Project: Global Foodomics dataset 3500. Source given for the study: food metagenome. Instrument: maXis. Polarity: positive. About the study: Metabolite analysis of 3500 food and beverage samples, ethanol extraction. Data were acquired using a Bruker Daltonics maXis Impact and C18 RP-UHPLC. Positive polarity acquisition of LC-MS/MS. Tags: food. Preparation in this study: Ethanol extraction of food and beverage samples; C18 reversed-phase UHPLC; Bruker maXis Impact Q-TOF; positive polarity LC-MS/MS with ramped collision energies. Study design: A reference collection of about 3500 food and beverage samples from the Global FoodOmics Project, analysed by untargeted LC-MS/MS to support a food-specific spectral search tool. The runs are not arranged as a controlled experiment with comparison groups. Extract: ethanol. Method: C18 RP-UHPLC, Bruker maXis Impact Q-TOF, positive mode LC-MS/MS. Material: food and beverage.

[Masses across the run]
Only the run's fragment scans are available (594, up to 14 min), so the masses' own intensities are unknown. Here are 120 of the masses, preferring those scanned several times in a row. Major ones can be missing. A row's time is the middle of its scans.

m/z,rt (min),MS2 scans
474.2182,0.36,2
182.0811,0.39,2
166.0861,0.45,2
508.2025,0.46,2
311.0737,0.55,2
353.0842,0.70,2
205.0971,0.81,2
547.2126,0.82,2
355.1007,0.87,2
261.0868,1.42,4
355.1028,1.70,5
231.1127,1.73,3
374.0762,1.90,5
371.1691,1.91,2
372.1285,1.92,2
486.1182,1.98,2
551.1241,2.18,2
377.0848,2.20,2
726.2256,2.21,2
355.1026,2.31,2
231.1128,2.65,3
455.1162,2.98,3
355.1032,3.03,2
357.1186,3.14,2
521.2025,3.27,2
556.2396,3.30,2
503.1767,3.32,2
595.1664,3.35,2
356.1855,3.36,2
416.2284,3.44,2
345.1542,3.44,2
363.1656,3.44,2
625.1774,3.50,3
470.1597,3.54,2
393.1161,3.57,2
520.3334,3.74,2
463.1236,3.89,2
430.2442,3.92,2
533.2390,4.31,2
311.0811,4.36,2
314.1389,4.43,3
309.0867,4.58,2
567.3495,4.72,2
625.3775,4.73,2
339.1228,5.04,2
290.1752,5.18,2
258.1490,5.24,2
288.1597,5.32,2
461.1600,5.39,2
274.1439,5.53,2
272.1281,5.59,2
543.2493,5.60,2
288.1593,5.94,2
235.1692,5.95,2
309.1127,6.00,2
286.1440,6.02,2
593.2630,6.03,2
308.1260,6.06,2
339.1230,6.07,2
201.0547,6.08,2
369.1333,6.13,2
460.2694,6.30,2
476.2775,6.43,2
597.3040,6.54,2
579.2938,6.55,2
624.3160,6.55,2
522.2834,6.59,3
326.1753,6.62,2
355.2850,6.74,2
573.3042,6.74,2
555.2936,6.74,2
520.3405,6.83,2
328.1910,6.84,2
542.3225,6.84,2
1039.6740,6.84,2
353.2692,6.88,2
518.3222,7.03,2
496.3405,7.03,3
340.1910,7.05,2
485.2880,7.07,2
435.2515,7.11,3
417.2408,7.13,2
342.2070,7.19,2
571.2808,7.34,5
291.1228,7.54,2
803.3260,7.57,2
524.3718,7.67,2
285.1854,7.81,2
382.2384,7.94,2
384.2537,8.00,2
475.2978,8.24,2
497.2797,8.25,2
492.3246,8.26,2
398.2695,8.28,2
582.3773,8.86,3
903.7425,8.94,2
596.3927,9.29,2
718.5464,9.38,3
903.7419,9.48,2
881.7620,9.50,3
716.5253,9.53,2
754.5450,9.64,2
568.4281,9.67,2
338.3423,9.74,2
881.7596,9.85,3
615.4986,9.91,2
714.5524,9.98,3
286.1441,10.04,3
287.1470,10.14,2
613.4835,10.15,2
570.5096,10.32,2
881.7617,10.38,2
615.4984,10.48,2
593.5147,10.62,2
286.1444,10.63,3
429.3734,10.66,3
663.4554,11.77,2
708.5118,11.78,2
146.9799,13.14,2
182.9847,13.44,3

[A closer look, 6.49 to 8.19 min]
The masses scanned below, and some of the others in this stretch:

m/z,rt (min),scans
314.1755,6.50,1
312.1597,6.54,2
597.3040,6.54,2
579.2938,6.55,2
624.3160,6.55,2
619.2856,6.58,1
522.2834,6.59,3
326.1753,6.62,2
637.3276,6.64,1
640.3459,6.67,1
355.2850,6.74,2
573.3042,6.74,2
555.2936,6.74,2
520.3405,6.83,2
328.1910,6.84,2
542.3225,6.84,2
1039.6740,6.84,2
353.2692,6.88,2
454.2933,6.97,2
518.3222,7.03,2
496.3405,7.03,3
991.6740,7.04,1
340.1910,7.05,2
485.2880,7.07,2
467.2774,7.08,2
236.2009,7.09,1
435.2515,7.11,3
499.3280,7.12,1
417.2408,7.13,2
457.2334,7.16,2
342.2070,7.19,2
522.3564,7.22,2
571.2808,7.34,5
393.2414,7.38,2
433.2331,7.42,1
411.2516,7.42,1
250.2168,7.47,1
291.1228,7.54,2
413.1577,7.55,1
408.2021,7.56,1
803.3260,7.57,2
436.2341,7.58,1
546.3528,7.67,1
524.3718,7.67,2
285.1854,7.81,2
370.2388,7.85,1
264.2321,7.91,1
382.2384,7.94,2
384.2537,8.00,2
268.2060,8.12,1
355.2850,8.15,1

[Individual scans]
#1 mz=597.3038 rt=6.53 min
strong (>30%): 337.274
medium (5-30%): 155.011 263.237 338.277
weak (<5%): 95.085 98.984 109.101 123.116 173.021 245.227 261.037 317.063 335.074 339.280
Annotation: Tentatively the lipid LPI 18:2 (C27H49O12P, [M+H]+).
Fragment ions:
98.984 H4O4P+
155.011 C3H8O5P+
173.021 C3H10O6P+
261.037 C6H14O9P+
263.237 C18H31O+
335.074 C9H20O11P+
337.274 C21H37O3+

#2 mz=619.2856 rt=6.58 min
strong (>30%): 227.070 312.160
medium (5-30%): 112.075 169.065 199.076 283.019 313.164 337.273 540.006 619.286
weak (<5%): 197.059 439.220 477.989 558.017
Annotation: Appears at about the same time as scan 1, and together they fit one molecule, C27H49O12P, as [M+H]+ there and [M+Na]+ here. Tentatively the lipid LPI 18:2 (C27H49O12P, [M+Na]+). A better scan would help confirm this.
Fragment ions:
169.065 C12H9O+
197.059 C13H9O2+
199.076 C13H11O2+
227.070 C14H11O3+
283.019 C6H13NaO9P+
337.273 C21H37O3+
439.220 C21H37NaO6P+ (loss of C6H12O6)
619.286 C27H49NaO12P+ precursor

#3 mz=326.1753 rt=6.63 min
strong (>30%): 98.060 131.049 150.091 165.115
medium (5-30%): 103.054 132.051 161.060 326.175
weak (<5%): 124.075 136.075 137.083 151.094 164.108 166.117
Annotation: Likely O=C(C=CC=CCCC=Cc1ccc2c(c1)OCO2)N1CCCC1 (C20H23NO3, [M+H]+). Likely class: Benzodioxoles.
Fragment ions:
98.060 C5H8NO+ (piece *C(=O)N1CCCC1)
103.054 C8H7+
131.049 C9H7O+ (loss of C11H17NO2)
150.091 C9H12NO+ (piece *C=CC=CC(=O)N1CCCC1)
161.060 C10H9O2+ (piece *CC=Cc1ccc2c(c1)OCO2)
165.115 C10H15NO+•
326.175 C20H24NO3+ precursor
Candidates for C20H23NO3 [M+H]+, with the chance of each:
0.70 O=C(C=CC=CCCC=Cc1ccc2c(c1)OCO2)N1CCCC1
0.30 not listed

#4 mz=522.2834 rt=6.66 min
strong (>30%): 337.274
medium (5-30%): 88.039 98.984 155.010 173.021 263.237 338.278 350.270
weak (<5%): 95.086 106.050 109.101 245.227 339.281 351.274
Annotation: Likely the lipid LPS 18:2 (C24H44NO9P, [M+H]+).
Fragment ions:
88.039 C3H6NO2+
95.086 C7H11+
98.984 H4O4P+
155.010 C3H8O5P+
173.021 C3H10O6P+
263.237 C18H31O+
337.274 C21H37O3+ (loss of C3H8NO6P)
350.270 C21H36NO3+ (loss of C3H9O6P)

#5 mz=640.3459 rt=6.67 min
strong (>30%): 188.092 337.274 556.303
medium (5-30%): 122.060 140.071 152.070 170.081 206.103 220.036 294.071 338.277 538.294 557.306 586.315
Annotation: C29H55NO12P+; most likely C29H54NO12P as [M+H]+. No structure assigned. Likely class: Glycerophospholipids.
Fragment ions:
122.060 C7H8NO+
140.071 C7H10NO2+
152.070 C8H10NO2+
170.081 C8H12NO3+
188.092 C8H14NO4+
206.103 C8H16NO5+
337.274 C21H37O3+
538.294 C28H45NO7P+
556.303 C28H47NO8P+
586.315 C29H49NO9P+ (loss of 3 H2O)
Candidates for C29H54NO12P [M+H]+, with the chance of each:
0.44 CCCCCC=CCC=CCCCCCCCC(=O)OCC(O)COP(=O)(O)OCCNCC1(O)OCC(O)C(O)C1O
0.27 CCCCCC=CCC=CCCCCCCCC(=O)OC(CO)COP(=O)(O)OCCNCC1(O)OCC(O)C(O)C1O
0.06 Hexosyl LPE 18:2, CCCCCC=CCC=CCCCCCCCC(=O)OC(CO)COP(=O)(O)OCCNC1OC(CO)C(O)C(O)C1O
0.23 not listed

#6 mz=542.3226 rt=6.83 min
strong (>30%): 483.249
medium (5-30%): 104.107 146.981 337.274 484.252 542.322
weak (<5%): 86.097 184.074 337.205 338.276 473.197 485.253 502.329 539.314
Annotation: C26H50NNaO7P+; most likely C26H50NO7P as [M+Na]+. No structure assigned. Likely class: Glycerophospholipids.
Fragment ions:
104.107 C5H14NO+
146.981 C2H5NaO4P+
337.274 C21H37O3+
483.249 C23H41NaO7P+ (loss of C3H9N)

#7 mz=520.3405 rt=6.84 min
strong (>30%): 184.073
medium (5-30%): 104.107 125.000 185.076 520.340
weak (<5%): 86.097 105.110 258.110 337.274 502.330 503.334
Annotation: Comes out with scan 6, and the two masses fit one molecule, C26H50NO7P, as [M+Na]+ there and [M+H]+ here. Level 3: LPC 18:2 | C26H50NO7P | [M+H]+.
Fragment ions:
86.097 C5H12N+
104.107 C5H14NO+
125.000 C2H6O4P+
184.073 C5H15NO4P+
502.330 C26H49NO6P+ (loss of H2O)
520.340 C26H51NO7P+ precursor

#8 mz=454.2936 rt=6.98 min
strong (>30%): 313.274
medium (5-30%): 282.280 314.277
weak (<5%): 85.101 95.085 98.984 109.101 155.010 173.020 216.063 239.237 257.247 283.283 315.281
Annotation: lysophosphatidylethanolamine; LPE 16:0; C21H44NO7P; [M+H]+.
Fragment ions:
282.280 C18H36NO+ (loss of C3H9O6P)
313.274 C19H37O3+ (loss of C2H8NO4P)

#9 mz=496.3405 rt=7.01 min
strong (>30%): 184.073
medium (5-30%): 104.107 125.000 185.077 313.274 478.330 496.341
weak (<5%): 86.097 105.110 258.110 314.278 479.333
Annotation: lysophosphatidylcholine; LPC 16:0; C24H50NO7P; [M+H]+.
Fragment ions:
104.107 C5H14NO+
125.000 C2H6O4P+
184.073 C5H15NO4P+
313.274 C19H37O3+ (loss of C5H14NO4P)
478.330 C24H49NO6P+ (loss of H2O)
496.341 C24H51NO7P+ precursor

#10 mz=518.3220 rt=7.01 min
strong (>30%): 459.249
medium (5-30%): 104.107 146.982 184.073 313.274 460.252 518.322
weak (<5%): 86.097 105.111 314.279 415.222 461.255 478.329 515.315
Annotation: Appears at about the same time as scan 9, and the two masses fit one molecule, C24H50NO7P, as [M+H]+ there and [M+Na]+ here. Tentative: LPC 16:0 (C24H50NO7P, [M+Na]+).
Fragment ions:
86.097 C5H12N+
104.107 C5H14NO+
146.982 C2H5NaO4P+
313.274 C19H37O3+
415.222 C19H37NaO6P+ (loss of C5H13NO)
459.249 C21H41NaO7P+ (loss of C3H9N)

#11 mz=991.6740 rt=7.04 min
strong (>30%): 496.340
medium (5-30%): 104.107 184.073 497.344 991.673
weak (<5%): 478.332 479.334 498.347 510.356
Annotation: Elutes with scan 9, and together they fit one molecule, C24H50NO7P, as [M+H]+ there and [2M+H]+ here. That would make the ion C48H101N2O14P2+.
Fragment ions:
104.107 C5H14NO+
184.073 C5H15NO4P+
991.673 C48H101N2O14P2+ precursor

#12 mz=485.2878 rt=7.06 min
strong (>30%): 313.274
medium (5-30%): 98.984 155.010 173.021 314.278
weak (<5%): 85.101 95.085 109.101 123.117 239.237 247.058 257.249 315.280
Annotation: Lipid LPG 16:0 (C22H45O9P, [M+H]+), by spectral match. (lysophosphatidylglycerol).
Fragment ions:
109.101 C8H13+
155.010 C3H8O5P+
173.021 C3H10O6P+
239.237 C16H31O+
247.058 C6H16O8P+
313.274 C19H37O3+ (loss of C3H9O6P)

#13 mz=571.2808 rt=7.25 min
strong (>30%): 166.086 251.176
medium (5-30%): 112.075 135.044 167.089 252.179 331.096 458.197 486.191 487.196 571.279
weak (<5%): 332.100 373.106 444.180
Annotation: C34H39N2O6+; most likely C34H38N2O6 as [M+H]+. No structure assigned. Likely class: Benzodioxoles.
Fragment ions:
112.075 C6H10NO+
135.044 C8H7O2+
166.086 C9H12NO2+
251.176 C14H23N2O2+
331.096 C21H15O4+
373.106 C23H17O5+ (loss of C11H22N2O)
444.180 C27H26NO5+ (loss of C7H13NO)
458.197 C28H28NO5+ (loss of C6H11NO)
486.191 C29H28NO6+ (loss of C5H11N)
571.279 C34H39N2O6+ precursor
Candidates for C34H38N2O6 [M+H]+, with the chance of each:
0.18 O=C(C1C(C=Cc2ccc3c(c2)OCO3)C(C=Cc2ccc3c(c2)OCO3)C1C(=O)N1CCCCC1)N1CCCCC1
0.05 O=C(C1C(C=CC=Cc2ccc3c(c2)OCO3)C(c2ccc3c(c2)OCO3)C1C(=O)N1CCCCC1)N1CCCCC1 (in silico)
0.77 not listed

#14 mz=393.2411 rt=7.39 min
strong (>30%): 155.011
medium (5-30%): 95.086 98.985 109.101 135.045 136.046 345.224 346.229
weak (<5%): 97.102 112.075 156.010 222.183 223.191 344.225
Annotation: Ion formula C19H38O6P+; adduct and structure open. Likely class: Glycerophospholipids. A better scan would help confirm this.
Fragment ions:
95.086 C7H11+
98.985 H4O4P+
109.101 C8H13+
135.045 C8H7O2+
155.011 C3H8O5P+

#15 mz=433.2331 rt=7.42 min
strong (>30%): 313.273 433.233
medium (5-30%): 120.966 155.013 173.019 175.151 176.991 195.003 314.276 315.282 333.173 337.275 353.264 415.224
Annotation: Ion formula C19H39NaO7P+; adduct and structure open.

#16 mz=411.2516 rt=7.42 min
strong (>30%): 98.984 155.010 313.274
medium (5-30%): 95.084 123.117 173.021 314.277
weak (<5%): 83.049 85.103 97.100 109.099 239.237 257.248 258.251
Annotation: Likely the lipid LPA 16:0 (C19H39O7P, [M+H]+).
Fragment ions:
98.984 H4O4P+
123.117 C9H15+
155.010 C3H8O5P+
173.021 C3H10O6P+
239.237 C16H31O+ (loss of C3H9O6P)
313.274 C19H37O3+ (loss of H3PO4)

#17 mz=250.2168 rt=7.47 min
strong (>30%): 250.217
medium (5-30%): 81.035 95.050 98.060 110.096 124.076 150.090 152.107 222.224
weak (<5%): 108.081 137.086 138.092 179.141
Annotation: Tentatively the lipid FA 12:2 amide of pyrrolidine (C16H27NO, [M+H]+).
Fragment ions:
95.050 C6H7O+ (loss of C10H21N)
98.060 C5H8NO+ (loss of C11H20)
108.081 C7H10N+ (loss of C9H18O)
110.096 C7H12N+ (loss of C9H16O)
124.076 C7H10NO+ (loss of C9H18)
138.092 C8H12NO+ (loss of C8H16)
150.090 C9H12NO+ (loss of C7H16)
152.107 C9H14NO+ (loss of C7H14)
250.217 C16H28NO+ precursor

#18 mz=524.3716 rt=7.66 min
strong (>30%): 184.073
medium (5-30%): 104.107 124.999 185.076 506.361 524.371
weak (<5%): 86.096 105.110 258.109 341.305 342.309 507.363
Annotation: lysophosphatidylcholine; LPC 18:0; C26H54NO7P; [M+H]+.
Fragment ions:
104.107 C5H14NO+
124.999 C2H6O4P+
184.073 C5H15NO4P+
341.305 C21H41O3+ (loss of C5H14NO4P)
506.361 C26H53NO6P+ (loss of H2O)
524.371 C26H55NO7P+ precursor

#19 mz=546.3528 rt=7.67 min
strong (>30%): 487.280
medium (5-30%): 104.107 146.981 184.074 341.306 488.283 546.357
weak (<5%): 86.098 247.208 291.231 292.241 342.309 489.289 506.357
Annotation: Appears at about the same time as scan 18, and together they fit one molecule, C26H54NO7P, as [M+H]+ there and [M+Na]+ here. Tentatively the lipid LPC 18:0 (C26H54NO7P, [M+Na]+).
Fragment ions:
104.107 C5H14NO+
146.981 C2H5NaO4P+
341.306 C21H41O3+
487.280 C23H45NaO7P+ (loss of C3H9N)
546.357 C26H54NNaO7P+ precursor

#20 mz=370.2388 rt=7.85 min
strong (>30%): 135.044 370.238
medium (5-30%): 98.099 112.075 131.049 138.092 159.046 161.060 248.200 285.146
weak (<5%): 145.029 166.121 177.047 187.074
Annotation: C23H32NO3+; most likely C23H31NO3 as [M+H]+. No structure assigned. Likely class: Benzodioxoles. A better scan would help confirm this.
Fragment ions:
131.049 C9H7O+
135.044 C8H7O2+
138.092 C8H12NO+
161.060 C10H9O2+
248.200 C16H26NO+ (loss of C7H6O2)
370.238 C23H32NO3+ precursor
Candidates for C23H31NO3 [M+H]+, with the chance of each:
0.12 O=C(CCC=CCCCCC=Cc1ccc2c(c1)OCO2)N1CCCCC1 (in silico)
0.88 not listed

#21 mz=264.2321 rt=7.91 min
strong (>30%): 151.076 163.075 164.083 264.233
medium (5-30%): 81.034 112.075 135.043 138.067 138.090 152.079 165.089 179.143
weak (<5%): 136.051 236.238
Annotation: Ion formula C17H30NO+; adduct and structure open. A better scan would help confirm this.

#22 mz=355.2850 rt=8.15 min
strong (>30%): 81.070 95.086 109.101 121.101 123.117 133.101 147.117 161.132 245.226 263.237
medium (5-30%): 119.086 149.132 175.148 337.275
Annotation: C21H39O4+; most likely C21H38O4 as [M+H]+. No structure assigned.
Fragment ions:
81.070 C6H9+
95.086 C7H11+
109.101 C8H13+
119.086 C9H11+
121.101 C9H13+
123.117 C9H15+
133.101 C10H13+
147.117 C11H15+
149.132 C11H17+
161.132 C12H17+
175.148 C13H19+
245.226 C18H29+
263.237 C18H31O+ (loss of C3H8O3)

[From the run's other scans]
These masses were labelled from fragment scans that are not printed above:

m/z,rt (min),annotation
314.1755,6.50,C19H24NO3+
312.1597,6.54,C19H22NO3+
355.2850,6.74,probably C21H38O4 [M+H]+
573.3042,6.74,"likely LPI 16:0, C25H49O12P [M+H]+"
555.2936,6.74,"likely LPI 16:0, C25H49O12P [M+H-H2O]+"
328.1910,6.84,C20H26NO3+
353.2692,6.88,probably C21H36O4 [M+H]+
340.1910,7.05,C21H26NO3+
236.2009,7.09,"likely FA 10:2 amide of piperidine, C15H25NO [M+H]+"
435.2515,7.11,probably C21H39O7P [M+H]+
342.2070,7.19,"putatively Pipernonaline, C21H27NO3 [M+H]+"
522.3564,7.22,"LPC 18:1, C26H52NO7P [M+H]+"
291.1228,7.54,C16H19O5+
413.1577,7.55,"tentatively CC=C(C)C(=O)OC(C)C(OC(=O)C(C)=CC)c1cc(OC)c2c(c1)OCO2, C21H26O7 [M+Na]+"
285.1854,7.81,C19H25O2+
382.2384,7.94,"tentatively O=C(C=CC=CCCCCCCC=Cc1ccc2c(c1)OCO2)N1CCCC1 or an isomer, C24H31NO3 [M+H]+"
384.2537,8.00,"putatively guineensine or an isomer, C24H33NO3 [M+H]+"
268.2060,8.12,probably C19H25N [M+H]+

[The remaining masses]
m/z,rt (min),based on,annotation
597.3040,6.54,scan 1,"tentatively LPI 18:2, C27H49O12P [M+H]+"
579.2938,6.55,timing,probably [M+H-H2O]+ of the molecule that gives 597.3040 (tentatively LPI 18:2)
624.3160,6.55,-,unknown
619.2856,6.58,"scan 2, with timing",probably [M+Na]+ of the molecule that gives 597.3040 (tentatively LPI 18:2)
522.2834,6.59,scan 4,"likely LPS 18:2, C24H44NO9P [M+H]+"
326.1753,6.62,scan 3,"likely O=C(C=CC=CCCC=Cc1ccc2c(c1)OCO2)N1CCCC1, C20H23NO3 [M+H]+"
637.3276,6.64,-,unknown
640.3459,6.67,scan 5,probably C29H54NO12P [M+H]+
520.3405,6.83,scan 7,"LPC 18:2, C26H50NO7P [M+H]+"
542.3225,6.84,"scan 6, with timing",probably [M+Na]+ of the molecule that gives 520.3405 (LPC 18:2)
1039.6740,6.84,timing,probably [2M+H]+ of the molecule that gives 520.3405 (LPC 18:2)
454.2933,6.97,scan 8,"LPE 16:0, C21H44NO7P [M+H]+"
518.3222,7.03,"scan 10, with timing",probably [M+Na]+ of the molecule that gives 496.3405 (LPC 16:0)
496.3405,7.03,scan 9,"LPC 16:0, C24H50NO7P [M+H]+"
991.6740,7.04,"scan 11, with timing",probably [2M+H]+ of the molecule that gives 496.3405 (LPC 16:0)
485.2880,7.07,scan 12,"putatively LPG 16:0, C22H45O9P [M+H]+"
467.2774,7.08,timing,probably [M+H-H2O]+ of the molecule that gives 485.2880 (putatively LPG 16:0)
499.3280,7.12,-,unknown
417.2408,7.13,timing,probably [M+H-H2O]+ of the molecule that gives 435.2515 (C21H39O7P)
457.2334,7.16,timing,probably [M+Na]+ of the molecule that gives 435.2515 (C21H39O7P)
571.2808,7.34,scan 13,probably C34H38N2O6 [M+H]+
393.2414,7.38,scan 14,probably C19H38O6P+
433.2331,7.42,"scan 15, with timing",probably [M+Na]+ of the molecule that gives 411.2516 (likely LPA 16:0)
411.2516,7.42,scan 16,"likely LPA 16:0, C19H39O7P [M+H]+"
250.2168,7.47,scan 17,"tentatively FA 12:2 amide of pyrrolidine, C16H27NO [M+H]+"
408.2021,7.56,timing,probably [M+NH4]+ of the molecule that gives 413.1577 (C21H26O7)
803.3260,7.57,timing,probably [2M+Na]+ of the molecule that gives 413.1577 (C21H26O7)
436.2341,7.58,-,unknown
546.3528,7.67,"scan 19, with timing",probably [M+Na]+ of the molecule that gives 524.3718 (LPC 18:0)
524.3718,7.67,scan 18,"LPC 18:0, C26H54NO7P [M+H]+"
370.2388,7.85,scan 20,probably C23H31NO3 [M+H]+
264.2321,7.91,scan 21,probably C17H30NO+
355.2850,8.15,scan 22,probably C21H38O4 [M+H]+

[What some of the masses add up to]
- At 6.54 min, 3 masses probably come from one molecule, tentatively LPI 18:2 (C27H49O12P): 597.3040 [M+H]+, 619.2856 [M+Na]+ and 579.2938 [M+H-H2O]+.
- At 6.83 min, 3 masses probably come from one molecule, LPC 18:2 (C26H50NO7P): 520.3405 [M+H]+, 542.3225 [M+Na]+ and 1039.6740 [2M+H]+.
- At 7.03 min, 3 masses probably come from one molecule, LPC 16:0 (C24H50NO7P): 496.3405 [M+H]+, 518.3222 [M+Na]+ and 991.6740 [2M+H]+.
- At 7.07 min, 2 masses probably come from one molecule, putatively LPG 16:0 (C22H45O9P): 485.2880 [M+H]+ and 467.2774 [M+H-H2O]+.
- At 7.11 min, 3 masses probably come from one molecule, C21H39O7P: 435.2515 [M+H]+, 457.2334 [M+Na]+ and 417.2408 [M+H-H2O]+.
- At 7.42 min, 2 masses probably come from one molecule, likely LPA 16:0 (C19H39O7P): 411.2516 [M+H]+ and 433.2331 [M+Na]+.
- At 7.55 min, 3 masses probably come from one molecule, tentatively CC=C(C)C(=O)OC(C)C(OC(=O)C(C)=CC)c1cc(OC)c2c(c1)OCO2 (C21H26O7): 413.1577 [M+Na]+, 408.2021 [M+NH4]+ and 803.3260 [2M+Na]+.
- At 7.67 min, 2 masses probably come from one molecule, LPC 18:0 (C26H54NO7P): 524.3718 [M+H]+ and 546.3528 [M+Na]+.